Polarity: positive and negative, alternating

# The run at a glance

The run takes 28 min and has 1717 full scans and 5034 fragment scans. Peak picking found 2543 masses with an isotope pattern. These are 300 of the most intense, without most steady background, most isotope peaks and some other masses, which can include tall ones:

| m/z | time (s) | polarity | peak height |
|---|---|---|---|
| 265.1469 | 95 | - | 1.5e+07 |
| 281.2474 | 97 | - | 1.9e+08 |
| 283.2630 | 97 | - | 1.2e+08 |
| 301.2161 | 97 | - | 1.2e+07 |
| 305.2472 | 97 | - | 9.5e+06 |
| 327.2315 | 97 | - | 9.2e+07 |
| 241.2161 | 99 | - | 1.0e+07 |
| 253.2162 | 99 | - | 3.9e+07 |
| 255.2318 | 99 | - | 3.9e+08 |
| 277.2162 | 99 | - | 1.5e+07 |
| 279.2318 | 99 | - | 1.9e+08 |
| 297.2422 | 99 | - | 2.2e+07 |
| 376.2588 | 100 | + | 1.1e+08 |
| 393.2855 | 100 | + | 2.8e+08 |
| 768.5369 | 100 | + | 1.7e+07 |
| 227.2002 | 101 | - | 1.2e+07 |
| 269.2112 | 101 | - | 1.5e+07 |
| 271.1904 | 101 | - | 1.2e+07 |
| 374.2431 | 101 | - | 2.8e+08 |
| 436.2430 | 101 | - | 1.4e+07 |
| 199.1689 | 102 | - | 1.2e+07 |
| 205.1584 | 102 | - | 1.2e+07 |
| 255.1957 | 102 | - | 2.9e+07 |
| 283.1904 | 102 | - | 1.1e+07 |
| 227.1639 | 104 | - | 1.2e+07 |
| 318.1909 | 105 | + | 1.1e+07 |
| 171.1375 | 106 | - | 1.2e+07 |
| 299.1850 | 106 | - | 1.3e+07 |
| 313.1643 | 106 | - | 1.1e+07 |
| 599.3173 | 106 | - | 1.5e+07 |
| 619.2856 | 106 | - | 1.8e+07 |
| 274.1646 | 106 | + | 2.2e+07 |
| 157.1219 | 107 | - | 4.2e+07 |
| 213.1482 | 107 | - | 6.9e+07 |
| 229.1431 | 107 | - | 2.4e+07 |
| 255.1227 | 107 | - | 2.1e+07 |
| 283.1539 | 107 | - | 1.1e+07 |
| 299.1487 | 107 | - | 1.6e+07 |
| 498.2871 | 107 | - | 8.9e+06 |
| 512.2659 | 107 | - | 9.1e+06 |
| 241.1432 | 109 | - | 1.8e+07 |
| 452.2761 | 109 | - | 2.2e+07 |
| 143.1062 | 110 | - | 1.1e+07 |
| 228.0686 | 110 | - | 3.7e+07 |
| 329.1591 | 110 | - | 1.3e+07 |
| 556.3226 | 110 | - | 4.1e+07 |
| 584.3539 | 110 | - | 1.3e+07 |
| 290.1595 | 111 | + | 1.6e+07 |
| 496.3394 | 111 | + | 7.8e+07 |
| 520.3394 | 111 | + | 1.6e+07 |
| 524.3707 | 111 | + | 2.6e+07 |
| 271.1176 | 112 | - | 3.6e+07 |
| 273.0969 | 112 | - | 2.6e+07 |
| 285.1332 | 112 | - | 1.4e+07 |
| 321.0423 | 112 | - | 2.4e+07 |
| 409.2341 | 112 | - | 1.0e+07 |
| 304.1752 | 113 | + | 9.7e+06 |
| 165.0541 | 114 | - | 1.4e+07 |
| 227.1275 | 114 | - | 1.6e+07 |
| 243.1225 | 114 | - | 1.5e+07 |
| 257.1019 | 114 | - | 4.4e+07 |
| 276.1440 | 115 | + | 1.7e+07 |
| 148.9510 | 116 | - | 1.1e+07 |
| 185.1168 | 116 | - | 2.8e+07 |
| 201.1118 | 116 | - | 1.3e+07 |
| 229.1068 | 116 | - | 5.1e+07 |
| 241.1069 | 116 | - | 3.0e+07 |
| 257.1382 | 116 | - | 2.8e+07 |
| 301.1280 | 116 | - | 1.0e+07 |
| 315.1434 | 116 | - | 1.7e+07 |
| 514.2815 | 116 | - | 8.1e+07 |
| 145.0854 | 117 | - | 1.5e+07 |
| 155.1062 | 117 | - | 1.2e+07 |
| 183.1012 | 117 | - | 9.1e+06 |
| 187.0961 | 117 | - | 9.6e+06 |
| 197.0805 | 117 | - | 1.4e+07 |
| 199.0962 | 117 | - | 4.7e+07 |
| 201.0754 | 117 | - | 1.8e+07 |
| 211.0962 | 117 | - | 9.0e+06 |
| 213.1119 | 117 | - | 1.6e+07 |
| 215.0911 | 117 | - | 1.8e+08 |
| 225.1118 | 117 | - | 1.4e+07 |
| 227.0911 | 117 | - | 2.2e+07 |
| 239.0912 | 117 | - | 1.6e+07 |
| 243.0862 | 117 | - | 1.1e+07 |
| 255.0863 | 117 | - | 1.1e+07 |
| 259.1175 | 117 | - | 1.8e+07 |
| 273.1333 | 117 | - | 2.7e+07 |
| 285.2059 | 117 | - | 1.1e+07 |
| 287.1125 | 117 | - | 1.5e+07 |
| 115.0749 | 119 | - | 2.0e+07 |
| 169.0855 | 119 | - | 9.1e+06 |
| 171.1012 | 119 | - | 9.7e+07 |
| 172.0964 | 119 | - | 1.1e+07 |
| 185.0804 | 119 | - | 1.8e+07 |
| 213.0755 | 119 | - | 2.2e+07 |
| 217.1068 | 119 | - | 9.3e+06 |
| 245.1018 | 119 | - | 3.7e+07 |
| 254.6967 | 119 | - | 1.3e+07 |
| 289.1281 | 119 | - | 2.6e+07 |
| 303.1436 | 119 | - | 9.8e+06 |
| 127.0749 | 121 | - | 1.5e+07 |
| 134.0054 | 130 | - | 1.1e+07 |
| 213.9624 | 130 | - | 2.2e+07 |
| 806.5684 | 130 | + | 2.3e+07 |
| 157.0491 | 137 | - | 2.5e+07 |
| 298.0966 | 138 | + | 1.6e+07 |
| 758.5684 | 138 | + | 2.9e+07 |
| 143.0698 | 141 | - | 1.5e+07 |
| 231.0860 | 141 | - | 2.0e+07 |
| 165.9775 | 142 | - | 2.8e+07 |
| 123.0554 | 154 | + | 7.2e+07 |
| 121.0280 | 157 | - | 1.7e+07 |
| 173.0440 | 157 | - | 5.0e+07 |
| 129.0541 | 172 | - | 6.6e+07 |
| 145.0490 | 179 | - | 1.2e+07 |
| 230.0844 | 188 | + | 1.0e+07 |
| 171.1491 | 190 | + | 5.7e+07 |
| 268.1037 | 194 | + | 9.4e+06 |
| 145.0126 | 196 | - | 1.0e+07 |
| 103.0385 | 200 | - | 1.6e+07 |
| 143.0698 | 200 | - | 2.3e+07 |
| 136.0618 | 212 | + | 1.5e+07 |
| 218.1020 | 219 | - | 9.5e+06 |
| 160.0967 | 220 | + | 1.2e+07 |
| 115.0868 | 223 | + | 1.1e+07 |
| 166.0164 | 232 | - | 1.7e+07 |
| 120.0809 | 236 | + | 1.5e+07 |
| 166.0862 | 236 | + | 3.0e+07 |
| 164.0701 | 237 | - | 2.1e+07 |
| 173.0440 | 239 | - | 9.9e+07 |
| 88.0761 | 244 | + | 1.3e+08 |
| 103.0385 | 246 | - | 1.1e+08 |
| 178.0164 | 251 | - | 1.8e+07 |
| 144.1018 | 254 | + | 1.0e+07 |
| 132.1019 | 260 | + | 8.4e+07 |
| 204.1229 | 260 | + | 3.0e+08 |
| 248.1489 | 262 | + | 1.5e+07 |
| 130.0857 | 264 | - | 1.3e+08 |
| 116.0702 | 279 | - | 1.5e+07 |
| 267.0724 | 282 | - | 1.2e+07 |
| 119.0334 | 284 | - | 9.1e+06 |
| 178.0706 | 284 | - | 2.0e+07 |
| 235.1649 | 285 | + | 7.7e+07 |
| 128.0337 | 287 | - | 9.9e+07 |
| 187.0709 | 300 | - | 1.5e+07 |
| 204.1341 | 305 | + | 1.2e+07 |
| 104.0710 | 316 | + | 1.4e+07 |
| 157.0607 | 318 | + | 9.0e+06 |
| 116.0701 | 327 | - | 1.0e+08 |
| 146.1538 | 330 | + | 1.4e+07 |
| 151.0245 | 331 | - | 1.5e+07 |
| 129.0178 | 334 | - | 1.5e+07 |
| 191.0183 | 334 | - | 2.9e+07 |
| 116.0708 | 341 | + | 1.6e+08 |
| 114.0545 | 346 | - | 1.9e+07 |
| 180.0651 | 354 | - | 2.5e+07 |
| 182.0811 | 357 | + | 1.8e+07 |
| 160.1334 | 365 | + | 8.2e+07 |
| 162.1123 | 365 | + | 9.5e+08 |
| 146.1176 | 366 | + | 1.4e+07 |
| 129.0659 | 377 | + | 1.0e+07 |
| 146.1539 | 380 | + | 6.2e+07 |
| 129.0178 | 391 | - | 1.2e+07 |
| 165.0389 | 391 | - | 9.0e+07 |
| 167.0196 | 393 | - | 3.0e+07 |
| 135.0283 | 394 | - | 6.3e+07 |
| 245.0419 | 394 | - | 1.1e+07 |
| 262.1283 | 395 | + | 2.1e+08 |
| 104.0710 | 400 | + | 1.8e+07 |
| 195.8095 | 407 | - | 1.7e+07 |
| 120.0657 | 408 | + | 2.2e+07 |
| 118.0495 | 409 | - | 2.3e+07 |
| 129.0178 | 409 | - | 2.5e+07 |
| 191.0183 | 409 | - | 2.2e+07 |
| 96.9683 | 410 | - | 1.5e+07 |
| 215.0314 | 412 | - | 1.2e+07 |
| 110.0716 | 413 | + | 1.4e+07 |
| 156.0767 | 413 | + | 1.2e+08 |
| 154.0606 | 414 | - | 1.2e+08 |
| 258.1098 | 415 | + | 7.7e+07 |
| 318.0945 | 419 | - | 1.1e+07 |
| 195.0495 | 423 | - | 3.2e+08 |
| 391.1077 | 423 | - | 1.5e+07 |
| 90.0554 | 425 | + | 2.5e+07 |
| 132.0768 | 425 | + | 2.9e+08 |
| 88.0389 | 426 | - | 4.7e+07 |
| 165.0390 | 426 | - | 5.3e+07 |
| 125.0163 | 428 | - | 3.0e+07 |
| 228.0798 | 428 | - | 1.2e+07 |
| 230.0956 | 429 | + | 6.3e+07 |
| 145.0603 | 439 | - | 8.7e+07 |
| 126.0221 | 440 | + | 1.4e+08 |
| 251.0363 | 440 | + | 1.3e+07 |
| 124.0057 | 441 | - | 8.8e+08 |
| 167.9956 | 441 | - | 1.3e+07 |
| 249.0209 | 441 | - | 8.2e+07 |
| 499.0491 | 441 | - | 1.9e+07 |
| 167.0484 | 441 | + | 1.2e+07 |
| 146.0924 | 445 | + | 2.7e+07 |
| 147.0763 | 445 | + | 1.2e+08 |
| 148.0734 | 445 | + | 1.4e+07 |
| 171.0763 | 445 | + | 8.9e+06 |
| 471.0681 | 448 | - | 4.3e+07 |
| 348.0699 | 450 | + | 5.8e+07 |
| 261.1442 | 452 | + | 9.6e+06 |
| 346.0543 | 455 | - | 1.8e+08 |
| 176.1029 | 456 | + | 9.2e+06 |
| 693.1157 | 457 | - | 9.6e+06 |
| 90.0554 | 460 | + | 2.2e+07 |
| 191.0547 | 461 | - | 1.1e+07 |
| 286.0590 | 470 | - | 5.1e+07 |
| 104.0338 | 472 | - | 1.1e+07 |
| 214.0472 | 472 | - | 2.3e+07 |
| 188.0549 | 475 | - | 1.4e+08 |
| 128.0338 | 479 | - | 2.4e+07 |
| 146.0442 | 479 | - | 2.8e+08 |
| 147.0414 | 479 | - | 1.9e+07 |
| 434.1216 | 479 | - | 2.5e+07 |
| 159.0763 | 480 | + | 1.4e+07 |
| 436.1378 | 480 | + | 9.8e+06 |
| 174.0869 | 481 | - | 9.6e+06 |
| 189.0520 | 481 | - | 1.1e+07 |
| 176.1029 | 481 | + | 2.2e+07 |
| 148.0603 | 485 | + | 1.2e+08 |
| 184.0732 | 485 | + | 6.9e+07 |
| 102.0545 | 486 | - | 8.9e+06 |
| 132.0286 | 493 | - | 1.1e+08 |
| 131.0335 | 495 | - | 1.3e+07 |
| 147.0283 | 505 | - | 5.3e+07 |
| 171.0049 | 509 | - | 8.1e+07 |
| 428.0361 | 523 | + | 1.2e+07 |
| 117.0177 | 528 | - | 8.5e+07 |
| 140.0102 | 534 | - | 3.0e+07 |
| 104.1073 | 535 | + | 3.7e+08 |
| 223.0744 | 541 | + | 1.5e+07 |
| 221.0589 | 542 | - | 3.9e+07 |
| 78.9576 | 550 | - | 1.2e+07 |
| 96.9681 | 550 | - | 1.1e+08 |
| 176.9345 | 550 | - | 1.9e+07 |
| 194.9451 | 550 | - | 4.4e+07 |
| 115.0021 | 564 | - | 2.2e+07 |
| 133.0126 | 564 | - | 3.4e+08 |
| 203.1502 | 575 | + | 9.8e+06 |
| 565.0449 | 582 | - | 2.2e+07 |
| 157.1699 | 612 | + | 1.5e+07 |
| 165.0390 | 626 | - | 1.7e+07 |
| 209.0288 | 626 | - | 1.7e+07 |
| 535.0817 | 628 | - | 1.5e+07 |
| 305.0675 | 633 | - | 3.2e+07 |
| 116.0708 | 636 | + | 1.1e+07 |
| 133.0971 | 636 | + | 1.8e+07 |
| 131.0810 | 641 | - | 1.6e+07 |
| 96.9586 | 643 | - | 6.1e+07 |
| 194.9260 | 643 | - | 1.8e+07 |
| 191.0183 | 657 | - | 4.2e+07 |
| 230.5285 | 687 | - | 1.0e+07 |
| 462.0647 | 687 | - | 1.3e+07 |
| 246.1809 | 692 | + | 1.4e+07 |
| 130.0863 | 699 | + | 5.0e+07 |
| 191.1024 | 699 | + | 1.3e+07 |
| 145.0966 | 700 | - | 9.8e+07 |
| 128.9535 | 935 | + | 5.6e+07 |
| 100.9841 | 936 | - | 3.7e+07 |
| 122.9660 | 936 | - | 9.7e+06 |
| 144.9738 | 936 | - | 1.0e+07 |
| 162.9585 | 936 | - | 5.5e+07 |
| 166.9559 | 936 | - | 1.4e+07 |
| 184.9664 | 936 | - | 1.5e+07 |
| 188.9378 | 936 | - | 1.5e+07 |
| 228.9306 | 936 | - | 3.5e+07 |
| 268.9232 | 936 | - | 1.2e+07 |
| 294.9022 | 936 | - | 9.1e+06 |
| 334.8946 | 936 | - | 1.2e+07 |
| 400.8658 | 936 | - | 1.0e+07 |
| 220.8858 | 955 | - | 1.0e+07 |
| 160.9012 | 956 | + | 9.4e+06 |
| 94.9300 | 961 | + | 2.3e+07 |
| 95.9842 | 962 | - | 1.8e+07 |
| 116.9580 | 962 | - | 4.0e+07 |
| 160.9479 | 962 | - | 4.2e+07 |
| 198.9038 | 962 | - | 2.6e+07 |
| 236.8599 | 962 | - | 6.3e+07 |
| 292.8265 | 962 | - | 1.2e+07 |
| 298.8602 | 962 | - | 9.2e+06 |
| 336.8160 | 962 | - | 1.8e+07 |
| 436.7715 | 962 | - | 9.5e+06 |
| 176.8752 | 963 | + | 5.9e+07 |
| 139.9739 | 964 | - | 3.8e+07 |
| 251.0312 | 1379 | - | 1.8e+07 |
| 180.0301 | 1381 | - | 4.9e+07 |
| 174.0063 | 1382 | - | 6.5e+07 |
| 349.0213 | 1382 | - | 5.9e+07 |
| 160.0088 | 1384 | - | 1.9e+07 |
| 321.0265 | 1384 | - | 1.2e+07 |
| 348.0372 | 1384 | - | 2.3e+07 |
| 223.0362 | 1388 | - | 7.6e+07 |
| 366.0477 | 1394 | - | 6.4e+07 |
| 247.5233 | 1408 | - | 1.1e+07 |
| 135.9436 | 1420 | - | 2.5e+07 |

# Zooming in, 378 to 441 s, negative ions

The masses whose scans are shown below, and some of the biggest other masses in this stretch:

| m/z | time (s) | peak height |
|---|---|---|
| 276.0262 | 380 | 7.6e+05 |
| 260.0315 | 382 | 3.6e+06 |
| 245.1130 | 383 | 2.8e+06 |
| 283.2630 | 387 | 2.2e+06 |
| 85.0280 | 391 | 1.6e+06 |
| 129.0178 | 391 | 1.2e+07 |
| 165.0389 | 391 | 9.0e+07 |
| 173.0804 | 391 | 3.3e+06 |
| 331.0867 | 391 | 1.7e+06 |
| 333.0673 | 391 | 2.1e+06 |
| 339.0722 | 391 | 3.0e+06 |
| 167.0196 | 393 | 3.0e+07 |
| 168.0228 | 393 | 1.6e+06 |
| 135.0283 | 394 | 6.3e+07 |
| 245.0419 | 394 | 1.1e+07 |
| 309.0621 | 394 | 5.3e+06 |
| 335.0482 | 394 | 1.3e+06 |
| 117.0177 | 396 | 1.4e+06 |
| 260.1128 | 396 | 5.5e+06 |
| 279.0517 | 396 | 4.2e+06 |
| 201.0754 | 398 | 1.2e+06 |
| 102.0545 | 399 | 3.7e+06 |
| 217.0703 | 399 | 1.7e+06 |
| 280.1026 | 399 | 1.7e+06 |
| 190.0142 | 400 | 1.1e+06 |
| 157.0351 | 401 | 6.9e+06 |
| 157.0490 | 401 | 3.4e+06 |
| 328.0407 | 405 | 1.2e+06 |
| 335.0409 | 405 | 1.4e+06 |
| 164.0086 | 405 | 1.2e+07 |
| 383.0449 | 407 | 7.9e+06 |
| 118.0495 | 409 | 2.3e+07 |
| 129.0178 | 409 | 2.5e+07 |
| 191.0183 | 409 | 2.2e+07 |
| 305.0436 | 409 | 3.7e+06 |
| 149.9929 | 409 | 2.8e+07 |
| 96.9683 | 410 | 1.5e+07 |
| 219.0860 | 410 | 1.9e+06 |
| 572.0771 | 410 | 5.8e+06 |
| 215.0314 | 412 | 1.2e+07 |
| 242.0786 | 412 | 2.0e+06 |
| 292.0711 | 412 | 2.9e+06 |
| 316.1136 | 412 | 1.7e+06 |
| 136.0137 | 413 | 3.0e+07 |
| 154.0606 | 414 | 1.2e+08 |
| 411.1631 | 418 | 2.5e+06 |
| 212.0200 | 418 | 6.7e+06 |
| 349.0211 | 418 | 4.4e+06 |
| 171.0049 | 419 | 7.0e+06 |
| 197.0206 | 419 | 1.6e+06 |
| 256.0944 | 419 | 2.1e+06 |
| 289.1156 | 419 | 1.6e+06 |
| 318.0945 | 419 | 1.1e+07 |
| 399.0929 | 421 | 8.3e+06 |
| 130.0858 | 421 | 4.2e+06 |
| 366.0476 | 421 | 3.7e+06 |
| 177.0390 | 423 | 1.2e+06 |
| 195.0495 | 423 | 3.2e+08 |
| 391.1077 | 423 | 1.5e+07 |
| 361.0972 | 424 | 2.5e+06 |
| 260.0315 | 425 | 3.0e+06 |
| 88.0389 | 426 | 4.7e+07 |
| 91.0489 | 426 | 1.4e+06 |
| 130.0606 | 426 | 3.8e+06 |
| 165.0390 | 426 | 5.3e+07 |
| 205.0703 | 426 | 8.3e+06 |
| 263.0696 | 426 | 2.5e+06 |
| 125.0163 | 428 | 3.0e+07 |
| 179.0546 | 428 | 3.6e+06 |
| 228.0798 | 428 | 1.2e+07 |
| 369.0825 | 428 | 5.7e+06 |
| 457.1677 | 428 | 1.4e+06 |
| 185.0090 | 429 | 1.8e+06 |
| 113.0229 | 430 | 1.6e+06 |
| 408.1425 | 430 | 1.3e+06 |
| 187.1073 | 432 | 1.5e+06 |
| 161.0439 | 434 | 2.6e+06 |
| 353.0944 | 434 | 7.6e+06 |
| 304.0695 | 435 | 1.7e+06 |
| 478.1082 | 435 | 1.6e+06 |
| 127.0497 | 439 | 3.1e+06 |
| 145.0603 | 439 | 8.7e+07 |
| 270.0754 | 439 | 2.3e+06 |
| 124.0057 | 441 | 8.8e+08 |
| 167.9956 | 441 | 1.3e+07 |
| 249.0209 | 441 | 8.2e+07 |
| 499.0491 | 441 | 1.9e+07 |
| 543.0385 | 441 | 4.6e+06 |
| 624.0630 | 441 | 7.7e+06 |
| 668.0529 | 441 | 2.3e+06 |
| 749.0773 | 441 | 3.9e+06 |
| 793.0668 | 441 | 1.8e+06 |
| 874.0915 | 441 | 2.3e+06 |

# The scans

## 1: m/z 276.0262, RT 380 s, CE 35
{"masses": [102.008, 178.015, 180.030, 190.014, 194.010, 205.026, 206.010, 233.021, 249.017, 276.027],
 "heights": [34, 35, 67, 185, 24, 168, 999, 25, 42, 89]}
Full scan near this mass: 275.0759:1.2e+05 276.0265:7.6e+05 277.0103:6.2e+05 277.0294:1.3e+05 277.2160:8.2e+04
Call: Tentative formulas, best first: C9H11NO7P-, score 0.79. If right, neutral C9H12NO7P, [M-H]-. Under C9H11NO7P-: assigned product ions: 249.017 C8H10O7P-, 205.026 C7H10O5P-, 180.030 C8H6NO4-.

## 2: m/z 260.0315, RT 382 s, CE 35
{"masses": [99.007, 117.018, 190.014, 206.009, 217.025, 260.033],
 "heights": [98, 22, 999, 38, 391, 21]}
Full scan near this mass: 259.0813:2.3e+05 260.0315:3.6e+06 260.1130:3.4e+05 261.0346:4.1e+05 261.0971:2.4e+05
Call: Tentative formulas, best first: C9H11NO6P-, score 0.76. If right, neutral C9H12NO6P, [M-H]-. Under C9H11NO6P-: assigned product ions: 217.025 C8H10O5P-, 99.007 C4H3O3-. Losses from the precursor: HNCO to 217.025.

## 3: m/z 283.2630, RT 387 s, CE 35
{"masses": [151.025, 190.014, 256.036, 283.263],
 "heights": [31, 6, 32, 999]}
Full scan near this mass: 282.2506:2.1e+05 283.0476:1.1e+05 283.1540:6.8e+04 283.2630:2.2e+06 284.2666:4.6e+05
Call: Tentative composition C18H35O2-.

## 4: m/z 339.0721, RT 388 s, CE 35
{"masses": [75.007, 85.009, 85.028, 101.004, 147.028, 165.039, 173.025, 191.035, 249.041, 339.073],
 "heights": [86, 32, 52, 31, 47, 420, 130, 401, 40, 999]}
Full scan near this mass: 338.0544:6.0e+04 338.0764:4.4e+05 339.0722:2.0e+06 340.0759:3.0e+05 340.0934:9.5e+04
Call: Tentative formulas, best first: C9H16N4O8P-, score 0.14. By mass alone: 75.007 C2H3O3-.

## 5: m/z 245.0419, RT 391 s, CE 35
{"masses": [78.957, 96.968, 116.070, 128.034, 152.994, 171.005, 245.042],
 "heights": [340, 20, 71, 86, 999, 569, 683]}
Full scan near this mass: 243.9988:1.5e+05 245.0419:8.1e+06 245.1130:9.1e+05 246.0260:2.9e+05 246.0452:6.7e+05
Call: Tentative formulas, best first: C9H13N2O2S2-, score 0.14. By mass alone: 116.070 C5H10NO2-.

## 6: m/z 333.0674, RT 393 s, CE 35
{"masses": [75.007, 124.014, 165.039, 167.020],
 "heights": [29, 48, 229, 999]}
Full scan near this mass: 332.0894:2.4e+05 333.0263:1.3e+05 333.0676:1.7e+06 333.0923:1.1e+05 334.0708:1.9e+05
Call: Tentative formulas, best first: C10H13N4O9-, score 0.51. If right, neutral C10H14N4O9, [M-H]-.

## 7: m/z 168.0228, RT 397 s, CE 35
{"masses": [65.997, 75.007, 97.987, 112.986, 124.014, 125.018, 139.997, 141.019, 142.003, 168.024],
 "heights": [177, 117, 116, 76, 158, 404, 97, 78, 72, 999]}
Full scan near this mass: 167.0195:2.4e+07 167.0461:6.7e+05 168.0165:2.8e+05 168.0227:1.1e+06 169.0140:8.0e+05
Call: Losses from the precursor: HNCO to 125.018.

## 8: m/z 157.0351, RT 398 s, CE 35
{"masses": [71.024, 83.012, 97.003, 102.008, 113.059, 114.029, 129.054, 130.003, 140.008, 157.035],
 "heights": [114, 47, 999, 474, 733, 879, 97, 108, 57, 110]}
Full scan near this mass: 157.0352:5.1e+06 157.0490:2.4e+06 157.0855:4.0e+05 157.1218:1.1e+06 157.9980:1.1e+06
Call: Likely Allantoin, NC(=O)NC1N=C(O)N=C1O (C4H6N4O3, [M-H]-).
Peak assignments: 157.035 precursor | 114.029 C3H4N3O2- | 97.003 C3HN2O2- | 71.024 C2H3N2O-
Candidates for C4H6N4O3 [M-H]-, with the chance of each: Allantoin, NC(=O)NC1N=C(O)N=C1O (0.90) | not listed (0.10)

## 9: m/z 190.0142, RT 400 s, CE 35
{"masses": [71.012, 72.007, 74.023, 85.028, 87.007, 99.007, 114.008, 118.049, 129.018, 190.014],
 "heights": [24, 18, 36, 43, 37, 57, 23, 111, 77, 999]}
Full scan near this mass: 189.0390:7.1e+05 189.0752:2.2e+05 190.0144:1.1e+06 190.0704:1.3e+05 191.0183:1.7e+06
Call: By mass alone: 118.049 C4H8NO3-, 87.007 C3H3O3-, 74.023 C2H4NO2-, 72.007 C2H2NO2-, 71.012 C3H3O2-. Commonly read as 74.023 (glycinate), though other structures fit.

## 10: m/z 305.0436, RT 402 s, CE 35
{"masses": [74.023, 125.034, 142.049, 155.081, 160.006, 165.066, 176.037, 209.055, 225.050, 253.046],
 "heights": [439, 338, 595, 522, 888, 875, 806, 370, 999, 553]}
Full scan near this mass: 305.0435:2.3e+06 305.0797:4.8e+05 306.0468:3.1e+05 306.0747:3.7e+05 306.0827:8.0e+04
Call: Likely formula C10H14N2O7S ([M-H]-, ion C10H13N2O7S-).
Peak assignments: 253.046 C10H9N2O6- | 225.050 C9H9N2O5- | 165.066 C8H9N2O2- | 125.034 C5H5N2O2- | 74.023 C2H4NO2-
Candidates for C10H14N2O7S [M-H]-, with the chance of each: N-(4-oxoglutaryl)-cysteinylglycine, O=C(O)CNC(=O)C(CS)NC(=O)CCC(=O)C(=O)O (0.45) | O=C(O)CCC(=O)C(=O)NC(CS)C(=O)NCC(=O)O (in silico) (0.04) | not listed (0.51)

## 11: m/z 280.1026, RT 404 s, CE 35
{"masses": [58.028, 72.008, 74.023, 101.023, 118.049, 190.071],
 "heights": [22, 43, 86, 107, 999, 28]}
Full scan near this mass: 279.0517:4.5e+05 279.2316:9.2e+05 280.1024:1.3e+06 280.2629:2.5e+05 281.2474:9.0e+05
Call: Tentative formulas, best first: C10H18NO8-, score 0.80; C14H18NO3S-, score 0.16. Under C10H18NO8-: fragment formulas: 118.049 C4H8NO3-, 101.023 C4H5O3-, 74.023 C2H4NO2-, 72.008 C2H2NO2-. Losses from the precursor: C6H10O5 to 118.049.

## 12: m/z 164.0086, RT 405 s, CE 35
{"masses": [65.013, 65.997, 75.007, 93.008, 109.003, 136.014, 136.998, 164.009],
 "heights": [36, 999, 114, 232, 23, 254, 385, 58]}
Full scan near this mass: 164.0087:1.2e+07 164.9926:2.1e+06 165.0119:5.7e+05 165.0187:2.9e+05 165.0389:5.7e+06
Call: Probably not a sample metabolite as such: magnesium adduct ion, MgC5H4N2O3-.

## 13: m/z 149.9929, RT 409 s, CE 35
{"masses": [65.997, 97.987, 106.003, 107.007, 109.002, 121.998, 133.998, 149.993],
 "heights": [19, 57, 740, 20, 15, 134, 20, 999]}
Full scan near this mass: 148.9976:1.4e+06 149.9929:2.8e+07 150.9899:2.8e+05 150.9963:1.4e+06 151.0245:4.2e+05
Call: Losses from the precursor: CO to 121.998, CO2 to 106.003.

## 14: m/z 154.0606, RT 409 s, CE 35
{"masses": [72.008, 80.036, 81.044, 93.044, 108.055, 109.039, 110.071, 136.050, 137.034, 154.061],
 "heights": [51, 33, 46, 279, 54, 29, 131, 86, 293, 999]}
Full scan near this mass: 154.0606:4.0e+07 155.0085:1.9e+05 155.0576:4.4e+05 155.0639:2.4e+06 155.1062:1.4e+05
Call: Level 2: histidine | C6H9N3O2 | [M-H]- | NC(Cc1cnc[nH]1)C(=O)O.
Peak assignments: 137.034 C6H5N2O2- | 136.050 C6H6N3O- | 110.071 C5H8N3- | 108.055 C5H6N3- | 93.044 C5H5N2- | 81.044 C4H5N2- (*Cc1cnc[nH]1) | 72.008 C2H2NO2-

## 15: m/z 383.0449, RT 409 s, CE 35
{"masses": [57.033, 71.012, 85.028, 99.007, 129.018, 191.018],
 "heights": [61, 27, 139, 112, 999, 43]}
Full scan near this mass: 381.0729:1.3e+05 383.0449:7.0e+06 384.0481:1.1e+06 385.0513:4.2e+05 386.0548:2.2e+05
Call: Composition C12H15O14-; not identified further.
Peak assignments: 191.018 C6H7O7- | 129.018 C5H5O4- | 99.007 C4H3O3- | 85.028 C4H5O2- | 57.033 C3H5O-

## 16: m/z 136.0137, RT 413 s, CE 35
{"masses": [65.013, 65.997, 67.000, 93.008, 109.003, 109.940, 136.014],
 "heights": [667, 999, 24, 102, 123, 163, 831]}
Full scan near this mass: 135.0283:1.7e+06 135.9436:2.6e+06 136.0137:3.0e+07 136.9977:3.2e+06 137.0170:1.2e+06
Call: Losses from the precursor: HCN to 109.003, HNCO to 93.008.

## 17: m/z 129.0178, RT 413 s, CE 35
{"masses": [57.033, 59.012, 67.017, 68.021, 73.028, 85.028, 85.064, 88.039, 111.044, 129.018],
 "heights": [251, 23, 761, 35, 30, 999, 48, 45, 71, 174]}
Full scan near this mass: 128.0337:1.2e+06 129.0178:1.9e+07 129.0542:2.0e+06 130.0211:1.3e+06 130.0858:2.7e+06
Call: Likely formula C5H6O4 ([M-H]-, ion C5H5O4-).
Peak assignments: 129.018 precursor | 85.028 C4H5O2- | 67.017 C4H3O- | 57.033 C3H5O-
Candidates for C5H6O4 [M-H]-, with the chance of each: CC(O)=CC(=O)C(=O)O (0.07) | Citraconic acid, CC(=CC(=O)O)C(=O)O (0.06) | 2-(4-oxooxetan-2-yl)acetic acid, O=C(O)CC1CC(=O)O1 (0.03) | not listed (0.84)

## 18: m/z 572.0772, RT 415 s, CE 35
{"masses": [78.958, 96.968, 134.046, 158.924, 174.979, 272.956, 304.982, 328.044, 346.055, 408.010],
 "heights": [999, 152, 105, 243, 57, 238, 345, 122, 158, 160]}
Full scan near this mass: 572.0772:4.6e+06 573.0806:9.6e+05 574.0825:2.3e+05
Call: Tentatively COC1OC(COP(=O)(O)OP(=O)(O)OCC2OC(n3cnc4c(N)ncnc43)C(O)C2O)C(O)C1O or a related isomer (C16H25N5O14P2, [M-H]-). Likely class: Purine nucleotides.
Peak assignments: 96.968 H2O4P- | 78.958 O3P-

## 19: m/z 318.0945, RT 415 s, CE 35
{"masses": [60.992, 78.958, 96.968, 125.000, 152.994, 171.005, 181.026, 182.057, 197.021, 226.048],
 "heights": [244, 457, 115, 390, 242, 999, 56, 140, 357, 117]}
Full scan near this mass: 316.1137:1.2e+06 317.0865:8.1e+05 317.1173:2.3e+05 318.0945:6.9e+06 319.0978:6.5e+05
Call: Tentative formulas, best first: C12H20N3O3S2-, score 0.25.

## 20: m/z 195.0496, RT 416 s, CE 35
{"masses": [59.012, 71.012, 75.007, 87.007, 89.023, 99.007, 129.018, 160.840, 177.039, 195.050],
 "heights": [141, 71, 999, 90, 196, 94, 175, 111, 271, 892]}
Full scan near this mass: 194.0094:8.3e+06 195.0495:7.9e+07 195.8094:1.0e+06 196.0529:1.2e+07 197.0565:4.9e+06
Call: Level 3: C6H12O7 | [M-H]- | Gluconic acid or isomer | OC(CO)C(O)C(O)C(O)C(=O)O.
Peak assignments: 195.050 precursor | 177.039 C6H9O6- | 129.018 C5H5O4- | 99.007 C4H3O3- | 89.023 C3H5O3- | 87.007 C3H3O3- | 75.007 C2H3O3- | 71.012 C3H3O2- | 59.012 C2H3O2-

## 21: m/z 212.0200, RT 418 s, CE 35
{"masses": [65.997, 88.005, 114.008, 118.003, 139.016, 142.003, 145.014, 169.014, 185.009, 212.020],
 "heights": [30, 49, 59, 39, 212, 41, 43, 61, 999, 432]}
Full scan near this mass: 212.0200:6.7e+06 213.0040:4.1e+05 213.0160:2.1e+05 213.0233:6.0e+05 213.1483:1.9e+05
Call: Tentative formulas, best first: C8H6NO6-, score 0.96. If right, neutral C8H7NO6, [M-H]-. Under C8H6NO6-: fragment formulas: 185.009 C7H5O6-, 169.014 C7H5O5-, 145.014 C5H5O5-, 88.005 C2H2NO3-. Losses from the precursor: HCN to 185.009.

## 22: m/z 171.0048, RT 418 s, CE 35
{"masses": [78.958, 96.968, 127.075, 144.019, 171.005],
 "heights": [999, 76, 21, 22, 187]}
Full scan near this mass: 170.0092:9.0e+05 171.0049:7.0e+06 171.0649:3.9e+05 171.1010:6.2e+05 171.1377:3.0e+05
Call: Composition C3H8O6P-; not identified further.
Peak assignments: 171.005 precursor | 96.968 H2O4P- | 78.958 O3P-

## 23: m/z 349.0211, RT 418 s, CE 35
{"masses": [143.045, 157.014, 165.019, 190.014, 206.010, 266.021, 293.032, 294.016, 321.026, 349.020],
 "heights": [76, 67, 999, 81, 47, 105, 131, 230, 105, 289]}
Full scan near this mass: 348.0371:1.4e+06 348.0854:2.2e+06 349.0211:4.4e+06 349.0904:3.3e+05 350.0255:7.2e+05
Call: Losses from the precursor: CO to 321.026. By mass alone: 143.045 C5H7N2O3-.

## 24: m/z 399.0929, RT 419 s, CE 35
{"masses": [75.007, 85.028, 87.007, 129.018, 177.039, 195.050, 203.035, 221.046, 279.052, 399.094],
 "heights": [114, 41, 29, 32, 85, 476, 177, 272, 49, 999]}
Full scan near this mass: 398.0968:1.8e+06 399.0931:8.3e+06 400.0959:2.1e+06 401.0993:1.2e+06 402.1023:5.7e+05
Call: Tentative formulas, best first: C17H19O11-, score 0.83; C18H15N4O7-, score 0.09. If right, neutral C17H20O11, [M-H]-. Under C17H19O11-: assigned ions: 279.052 C13H11O7-, 221.046 C11H9O5-, 203.035 C11H7O4-, 195.050 C6H11O7-, 177.039 C6H9O6-, 129.018 C5H5O4-, 87.007 C3H3O3-, 85.028 C4H5O2-, 75.007 C2H3O3-.

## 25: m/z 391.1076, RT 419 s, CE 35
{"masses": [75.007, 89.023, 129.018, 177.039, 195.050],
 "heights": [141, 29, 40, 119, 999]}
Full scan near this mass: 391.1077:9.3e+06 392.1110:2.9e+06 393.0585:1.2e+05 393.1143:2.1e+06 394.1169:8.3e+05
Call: Elutes with scan 20, and together they fit one molecule, C6H12O7, as [M-H]- there and [2M-H]- here. That would make the ion C12H23O14-.
Peak assignments: 195.050 C6H11O7- | 177.039 C6H9O6- | 75.007 C2H3O3-

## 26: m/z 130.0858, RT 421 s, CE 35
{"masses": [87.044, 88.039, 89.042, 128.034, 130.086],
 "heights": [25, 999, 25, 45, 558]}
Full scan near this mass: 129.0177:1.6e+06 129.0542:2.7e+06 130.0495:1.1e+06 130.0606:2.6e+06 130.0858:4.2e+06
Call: Tentative formulas, best first: C6H12NO2-, score 0.63. Losses from the precursor: C3H6 to 88.039. By mass alone: 88.039 C3H6NO2-.

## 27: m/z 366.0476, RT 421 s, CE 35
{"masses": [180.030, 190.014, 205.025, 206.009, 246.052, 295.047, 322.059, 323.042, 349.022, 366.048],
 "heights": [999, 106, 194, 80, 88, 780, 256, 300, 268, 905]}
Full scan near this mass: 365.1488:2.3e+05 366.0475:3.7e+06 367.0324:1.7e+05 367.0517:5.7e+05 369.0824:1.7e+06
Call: Tentative formulas, best first: C15H13ClN3O6-, score 0.13. Losses from the precursor: NH3 to 349.022, HNCO to 323.042, CO2 to 322.059, C6H8O6 to 190.014.

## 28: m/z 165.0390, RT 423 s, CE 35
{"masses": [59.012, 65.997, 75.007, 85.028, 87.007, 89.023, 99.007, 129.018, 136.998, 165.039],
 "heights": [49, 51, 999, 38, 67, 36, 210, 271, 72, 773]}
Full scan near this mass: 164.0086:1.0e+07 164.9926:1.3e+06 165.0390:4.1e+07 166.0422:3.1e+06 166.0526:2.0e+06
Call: Composition C5H9O6-; not identified further.
Peak assignments: 165.039 precursor | 129.018 C5H5O4- | 99.007 C4H3O3- | 87.007 C3H3O3- | 75.007 C2H3O3- | 59.012 C2H3O2-

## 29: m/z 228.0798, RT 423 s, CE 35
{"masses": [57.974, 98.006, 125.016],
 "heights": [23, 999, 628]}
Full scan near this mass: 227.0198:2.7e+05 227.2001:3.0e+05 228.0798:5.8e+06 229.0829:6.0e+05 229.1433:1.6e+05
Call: Likely Ergothioneine, C[N+](C)(C)C(Cc1cnc([S-])[nH]1)C(=O)O (C9H15N3O2S, [M-H]-). Likely class: Carboxylic acids and derivatives.
Peak assignments: 125.016 C5H5N2S- | 98.006 C4H4NS-
Candidates for C9H15N3O2S [M-H]-, with the chance of each: Ergothioneine, C[N+](C)(C)C(Cc1cnc([S-])[nH]1)C(=O)O (0.83) | not listed (0.17)

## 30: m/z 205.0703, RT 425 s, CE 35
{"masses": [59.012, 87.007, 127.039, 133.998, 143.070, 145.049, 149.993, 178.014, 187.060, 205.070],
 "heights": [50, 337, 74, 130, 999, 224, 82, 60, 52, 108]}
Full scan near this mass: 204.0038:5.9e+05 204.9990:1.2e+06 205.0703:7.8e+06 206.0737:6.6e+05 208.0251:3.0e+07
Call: Composition C8H13O6-; not identified further.
Peak assignments: 205.070 precursor | 187.060 C8H11O5- | 145.049 C6H9O4- | 143.070 C7H11O3- | 127.039 C6H7O3- | 87.007 C3H3O3- | 59.012 C2H3O2-

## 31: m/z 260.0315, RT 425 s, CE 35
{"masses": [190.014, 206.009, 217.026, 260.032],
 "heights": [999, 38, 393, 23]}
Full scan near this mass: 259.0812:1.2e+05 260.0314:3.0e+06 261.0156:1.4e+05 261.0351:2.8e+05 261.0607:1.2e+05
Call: Tentative formulas, best first: C9H11NO6P-, score 0.80. If right, neutral C9H12NO6P, [M-H]-. Losses from the precursor: HNCO to 217.026.

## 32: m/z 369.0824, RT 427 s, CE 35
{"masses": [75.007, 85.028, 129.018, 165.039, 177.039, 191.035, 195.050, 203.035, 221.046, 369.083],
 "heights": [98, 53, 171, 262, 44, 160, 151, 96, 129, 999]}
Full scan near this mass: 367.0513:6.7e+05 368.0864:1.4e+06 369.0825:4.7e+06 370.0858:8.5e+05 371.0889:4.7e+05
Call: Tentative formulas, best first: C16H17O10-, score 0.85; C17H13N4O6-, score 0.09. If right, neutral C16H18O10, [M-H]-. Under C16H17O10-: fragments: 221.046 C11H9O5-, 203.035 C11H7O4-, 195.050 C6H11O7-, 191.035 C10H7O4-, 177.039 C6H9O6-, 165.039 C5H9O6-, 129.018 C5H5O4-, 85.028 C4H5O2-, 75.007 C2H3O3-.

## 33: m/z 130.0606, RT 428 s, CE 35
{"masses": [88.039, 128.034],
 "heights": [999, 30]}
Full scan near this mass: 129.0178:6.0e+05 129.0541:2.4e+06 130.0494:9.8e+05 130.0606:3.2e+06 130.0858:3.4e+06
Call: Tentative formulas, best first: C4H8N3O2-, score 0.38. By mass alone: 88.039 C3H6NO2-. The spectrum may be mixed.

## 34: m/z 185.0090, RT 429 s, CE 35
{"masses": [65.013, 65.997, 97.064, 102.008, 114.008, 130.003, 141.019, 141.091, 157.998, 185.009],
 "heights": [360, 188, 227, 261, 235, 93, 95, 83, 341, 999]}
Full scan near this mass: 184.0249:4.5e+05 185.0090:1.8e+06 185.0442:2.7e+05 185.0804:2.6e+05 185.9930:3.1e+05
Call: Losses from the precursor: HCN to 157.998, CO2 to 141.019.

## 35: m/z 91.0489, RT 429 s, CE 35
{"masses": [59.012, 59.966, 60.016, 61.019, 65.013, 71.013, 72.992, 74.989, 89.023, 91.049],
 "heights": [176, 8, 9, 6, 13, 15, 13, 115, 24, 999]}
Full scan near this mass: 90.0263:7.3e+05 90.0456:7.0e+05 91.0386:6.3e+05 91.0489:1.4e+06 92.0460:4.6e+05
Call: By mass alone: 59.012 C2H3O2-.

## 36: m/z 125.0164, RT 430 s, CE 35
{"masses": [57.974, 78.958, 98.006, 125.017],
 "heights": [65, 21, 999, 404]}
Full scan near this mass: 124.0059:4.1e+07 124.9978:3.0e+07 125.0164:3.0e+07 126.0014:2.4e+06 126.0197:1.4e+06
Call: Tentative formulas, best first: C5H5N2S-, score 0.87. If right, neutral C5H6N2S, [M-H]-. Under C5H5N2S-: fragments: 98.006 C4H4NS-, 57.974 CNS-. Losses from the precursor: HCN to 98.006. The spectrum may be mixed.

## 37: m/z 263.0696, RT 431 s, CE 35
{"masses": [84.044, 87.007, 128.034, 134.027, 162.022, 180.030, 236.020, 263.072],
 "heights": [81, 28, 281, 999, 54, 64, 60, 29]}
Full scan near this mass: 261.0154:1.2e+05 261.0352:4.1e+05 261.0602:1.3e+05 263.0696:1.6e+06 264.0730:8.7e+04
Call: Tentative formulas, best first: C12H11N2O5-, score 0.17. Losses from the precursor: C5H7NO3 to 134.027.

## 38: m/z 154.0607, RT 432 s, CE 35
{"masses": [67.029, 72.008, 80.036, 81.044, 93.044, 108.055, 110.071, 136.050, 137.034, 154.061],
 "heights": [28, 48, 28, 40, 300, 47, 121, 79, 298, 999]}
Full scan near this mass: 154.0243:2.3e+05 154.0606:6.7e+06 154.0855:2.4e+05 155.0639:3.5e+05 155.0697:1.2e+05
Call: Neutral formula C6H9N3O2 ([M-H]-); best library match histidine, SMILES NC(Cc1cnc[nH]1)C(=O)O. Isomers are not excluded.
Peak assignments: 154.061 precursor | 137.034 C6H5N2O2- | 110.071 C5H8N3- | 108.055 C5H6N3- | 93.044 C5H5N2- | 81.044 C4H5N2- (*Cc1cnc[nH]1) | 72.008 C2H2NO2- | 67.029 C3H3N2-

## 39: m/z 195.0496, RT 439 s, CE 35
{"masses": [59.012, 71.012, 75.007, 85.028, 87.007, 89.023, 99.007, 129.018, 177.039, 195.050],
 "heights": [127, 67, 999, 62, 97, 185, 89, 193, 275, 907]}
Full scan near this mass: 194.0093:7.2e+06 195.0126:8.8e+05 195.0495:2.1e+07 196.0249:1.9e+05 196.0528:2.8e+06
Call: Tentative: Gluconic acid (C6H12O7, [M-H]-), O=C(O)C(O)C(O)C(O)C(O)CO, or a close isomer.
Peak assignments: 195.050 precursor | 177.039 C6H9O6- | 129.018 C5H5O4- | 99.007 C4H3O3- | 89.023 C3H5O3- | 87.007 C3H3O3- | 85.028 C4H5O2- | 75.007 C2H3O3- | 71.012 C3H3O2- | 59.012 C2H3O2-

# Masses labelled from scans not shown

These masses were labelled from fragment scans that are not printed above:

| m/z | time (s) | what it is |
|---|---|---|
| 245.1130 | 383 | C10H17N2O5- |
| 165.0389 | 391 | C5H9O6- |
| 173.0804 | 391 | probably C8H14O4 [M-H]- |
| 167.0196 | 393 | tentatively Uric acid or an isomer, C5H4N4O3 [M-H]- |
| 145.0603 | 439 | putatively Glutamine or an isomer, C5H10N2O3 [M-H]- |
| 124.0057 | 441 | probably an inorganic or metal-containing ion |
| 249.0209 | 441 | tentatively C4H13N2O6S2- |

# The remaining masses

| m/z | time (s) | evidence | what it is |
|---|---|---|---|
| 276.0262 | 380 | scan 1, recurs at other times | not assigned (perhaps background, or a peak's tail) |
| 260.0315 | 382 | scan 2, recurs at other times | not assigned (perhaps background, or a peak's tail) |
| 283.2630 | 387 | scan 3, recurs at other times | tentatively C18H35O2- (perhaps background, or a peak's tail) |
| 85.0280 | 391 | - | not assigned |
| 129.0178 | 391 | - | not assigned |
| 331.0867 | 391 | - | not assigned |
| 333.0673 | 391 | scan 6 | not assigned |
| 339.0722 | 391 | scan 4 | not assigned |
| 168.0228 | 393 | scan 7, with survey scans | probably an isotope peak of 167.0196 |
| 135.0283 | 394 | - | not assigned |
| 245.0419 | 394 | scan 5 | not assigned |
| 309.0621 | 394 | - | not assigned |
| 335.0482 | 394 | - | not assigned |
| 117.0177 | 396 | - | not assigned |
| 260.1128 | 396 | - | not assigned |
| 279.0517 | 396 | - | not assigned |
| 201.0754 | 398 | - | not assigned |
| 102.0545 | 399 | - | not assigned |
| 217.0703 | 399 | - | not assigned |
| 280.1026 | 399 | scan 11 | not assigned |
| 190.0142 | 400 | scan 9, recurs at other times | not assigned (perhaps background, or a peak's tail) |
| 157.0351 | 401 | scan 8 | likely Allantoin, C4H6N4O3 [M-H]- |
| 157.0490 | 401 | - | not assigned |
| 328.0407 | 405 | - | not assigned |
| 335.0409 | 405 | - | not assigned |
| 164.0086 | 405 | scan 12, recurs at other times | probably a magnesium adduct ion (perhaps background, or a peak's tail) |
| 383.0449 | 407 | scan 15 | C12H15O14- |
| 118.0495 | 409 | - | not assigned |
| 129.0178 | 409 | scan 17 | probably C5H6O4 [M-H]- |
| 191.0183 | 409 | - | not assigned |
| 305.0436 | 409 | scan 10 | probably C10H14N2O7S [M-H]- |
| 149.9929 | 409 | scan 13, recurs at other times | not assigned (perhaps background, or a peak's tail) |
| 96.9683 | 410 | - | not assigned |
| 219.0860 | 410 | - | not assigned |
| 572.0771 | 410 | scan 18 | tentatively COC1OC(COP(=O)(O)OP(=O)(O)OCC2OC(n3cnc4c(N)ncnc43)C(O)C2O)C(O)C1O or an isomer, C16H25N5O14P2 [M-H]- |
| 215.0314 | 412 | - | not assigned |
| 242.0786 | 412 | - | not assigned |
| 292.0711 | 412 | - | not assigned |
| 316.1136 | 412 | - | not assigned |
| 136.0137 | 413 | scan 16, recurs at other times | not assigned (perhaps background, or a peak's tail) |
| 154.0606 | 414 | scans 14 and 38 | putatively histidine, C6H9N3O2 [M-H]- |
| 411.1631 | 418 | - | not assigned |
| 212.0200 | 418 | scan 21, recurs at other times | not assigned (perhaps background, or a peak's tail) |
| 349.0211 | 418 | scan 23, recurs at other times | not assigned (perhaps background, or a peak's tail) |
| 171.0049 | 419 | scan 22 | C3H8O6P- |
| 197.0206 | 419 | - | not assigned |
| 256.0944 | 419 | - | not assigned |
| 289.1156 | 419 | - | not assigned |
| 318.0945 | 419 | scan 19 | not assigned |
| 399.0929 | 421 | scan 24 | not assigned |
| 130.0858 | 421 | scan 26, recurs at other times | not assigned (perhaps background, or a peak's tail) |
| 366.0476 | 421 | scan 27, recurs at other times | not assigned (perhaps background, or a peak's tail) |
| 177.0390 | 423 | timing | probably [M-H-H2O]- of the molecule that gives 195.0495 (tentatively Gluconic acid or an isomer) |
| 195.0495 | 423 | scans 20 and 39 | tentatively Gluconic acid or an isomer, C6H12O7 [M-H]- |
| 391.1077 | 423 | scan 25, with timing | probably [2M-H]- of the molecule that gives 195.0495 (tentatively Gluconic acid or an isomer) |
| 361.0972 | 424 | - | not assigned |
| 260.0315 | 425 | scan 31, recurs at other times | not assigned (perhaps background, or a peak's tail) |
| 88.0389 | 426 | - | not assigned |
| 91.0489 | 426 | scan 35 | not assigned |
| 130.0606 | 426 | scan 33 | not assigned |
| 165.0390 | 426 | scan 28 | C5H9O6- |
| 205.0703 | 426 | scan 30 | C8H13O6- |
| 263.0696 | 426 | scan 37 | not assigned |
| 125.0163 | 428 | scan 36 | not assigned |
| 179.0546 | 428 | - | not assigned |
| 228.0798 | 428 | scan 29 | likely Ergothioneine, C9H15N3O2S [M-H]- |
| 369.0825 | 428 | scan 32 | not assigned |
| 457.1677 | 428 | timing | probably [2M-H]- of the molecule that gives 228.0798 (likely Ergothioneine) |
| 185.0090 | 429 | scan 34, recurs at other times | not assigned (perhaps background, or a peak's tail) |
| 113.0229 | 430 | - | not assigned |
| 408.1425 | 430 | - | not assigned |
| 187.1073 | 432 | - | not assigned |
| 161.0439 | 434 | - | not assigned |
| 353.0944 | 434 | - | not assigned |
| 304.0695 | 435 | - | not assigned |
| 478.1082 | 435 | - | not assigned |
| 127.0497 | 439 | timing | probably [M-H-H2O]- of the molecule that gives 145.0603 (putatively Glutamine or an isomer) |
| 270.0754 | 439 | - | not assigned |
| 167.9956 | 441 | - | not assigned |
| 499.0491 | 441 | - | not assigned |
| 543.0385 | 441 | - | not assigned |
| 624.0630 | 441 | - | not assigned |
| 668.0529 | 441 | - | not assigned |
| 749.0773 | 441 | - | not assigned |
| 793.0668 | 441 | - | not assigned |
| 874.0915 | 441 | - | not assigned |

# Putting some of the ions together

- At 423 s, 3 masses probably come from one molecule, tentatively Gluconic acid or an isomer (C6H12O7): 195.0495 [M-H]-, 177.0390 [M-H-H2O]- and 391.1077 [2M-H]-.
- At 428 s, 2 masses probably come from one molecule, likely Ergothioneine (C9H15N3O2S): 228.0798 [M-H]- and 457.1677 [2M-H]-.
- At 439 s, 2 masses probably come from one molecule, putatively Glutamine or an isomer (C5H10N2O3): 145.0603 [M-H]- and 127.0497 [M-H-H2O]-.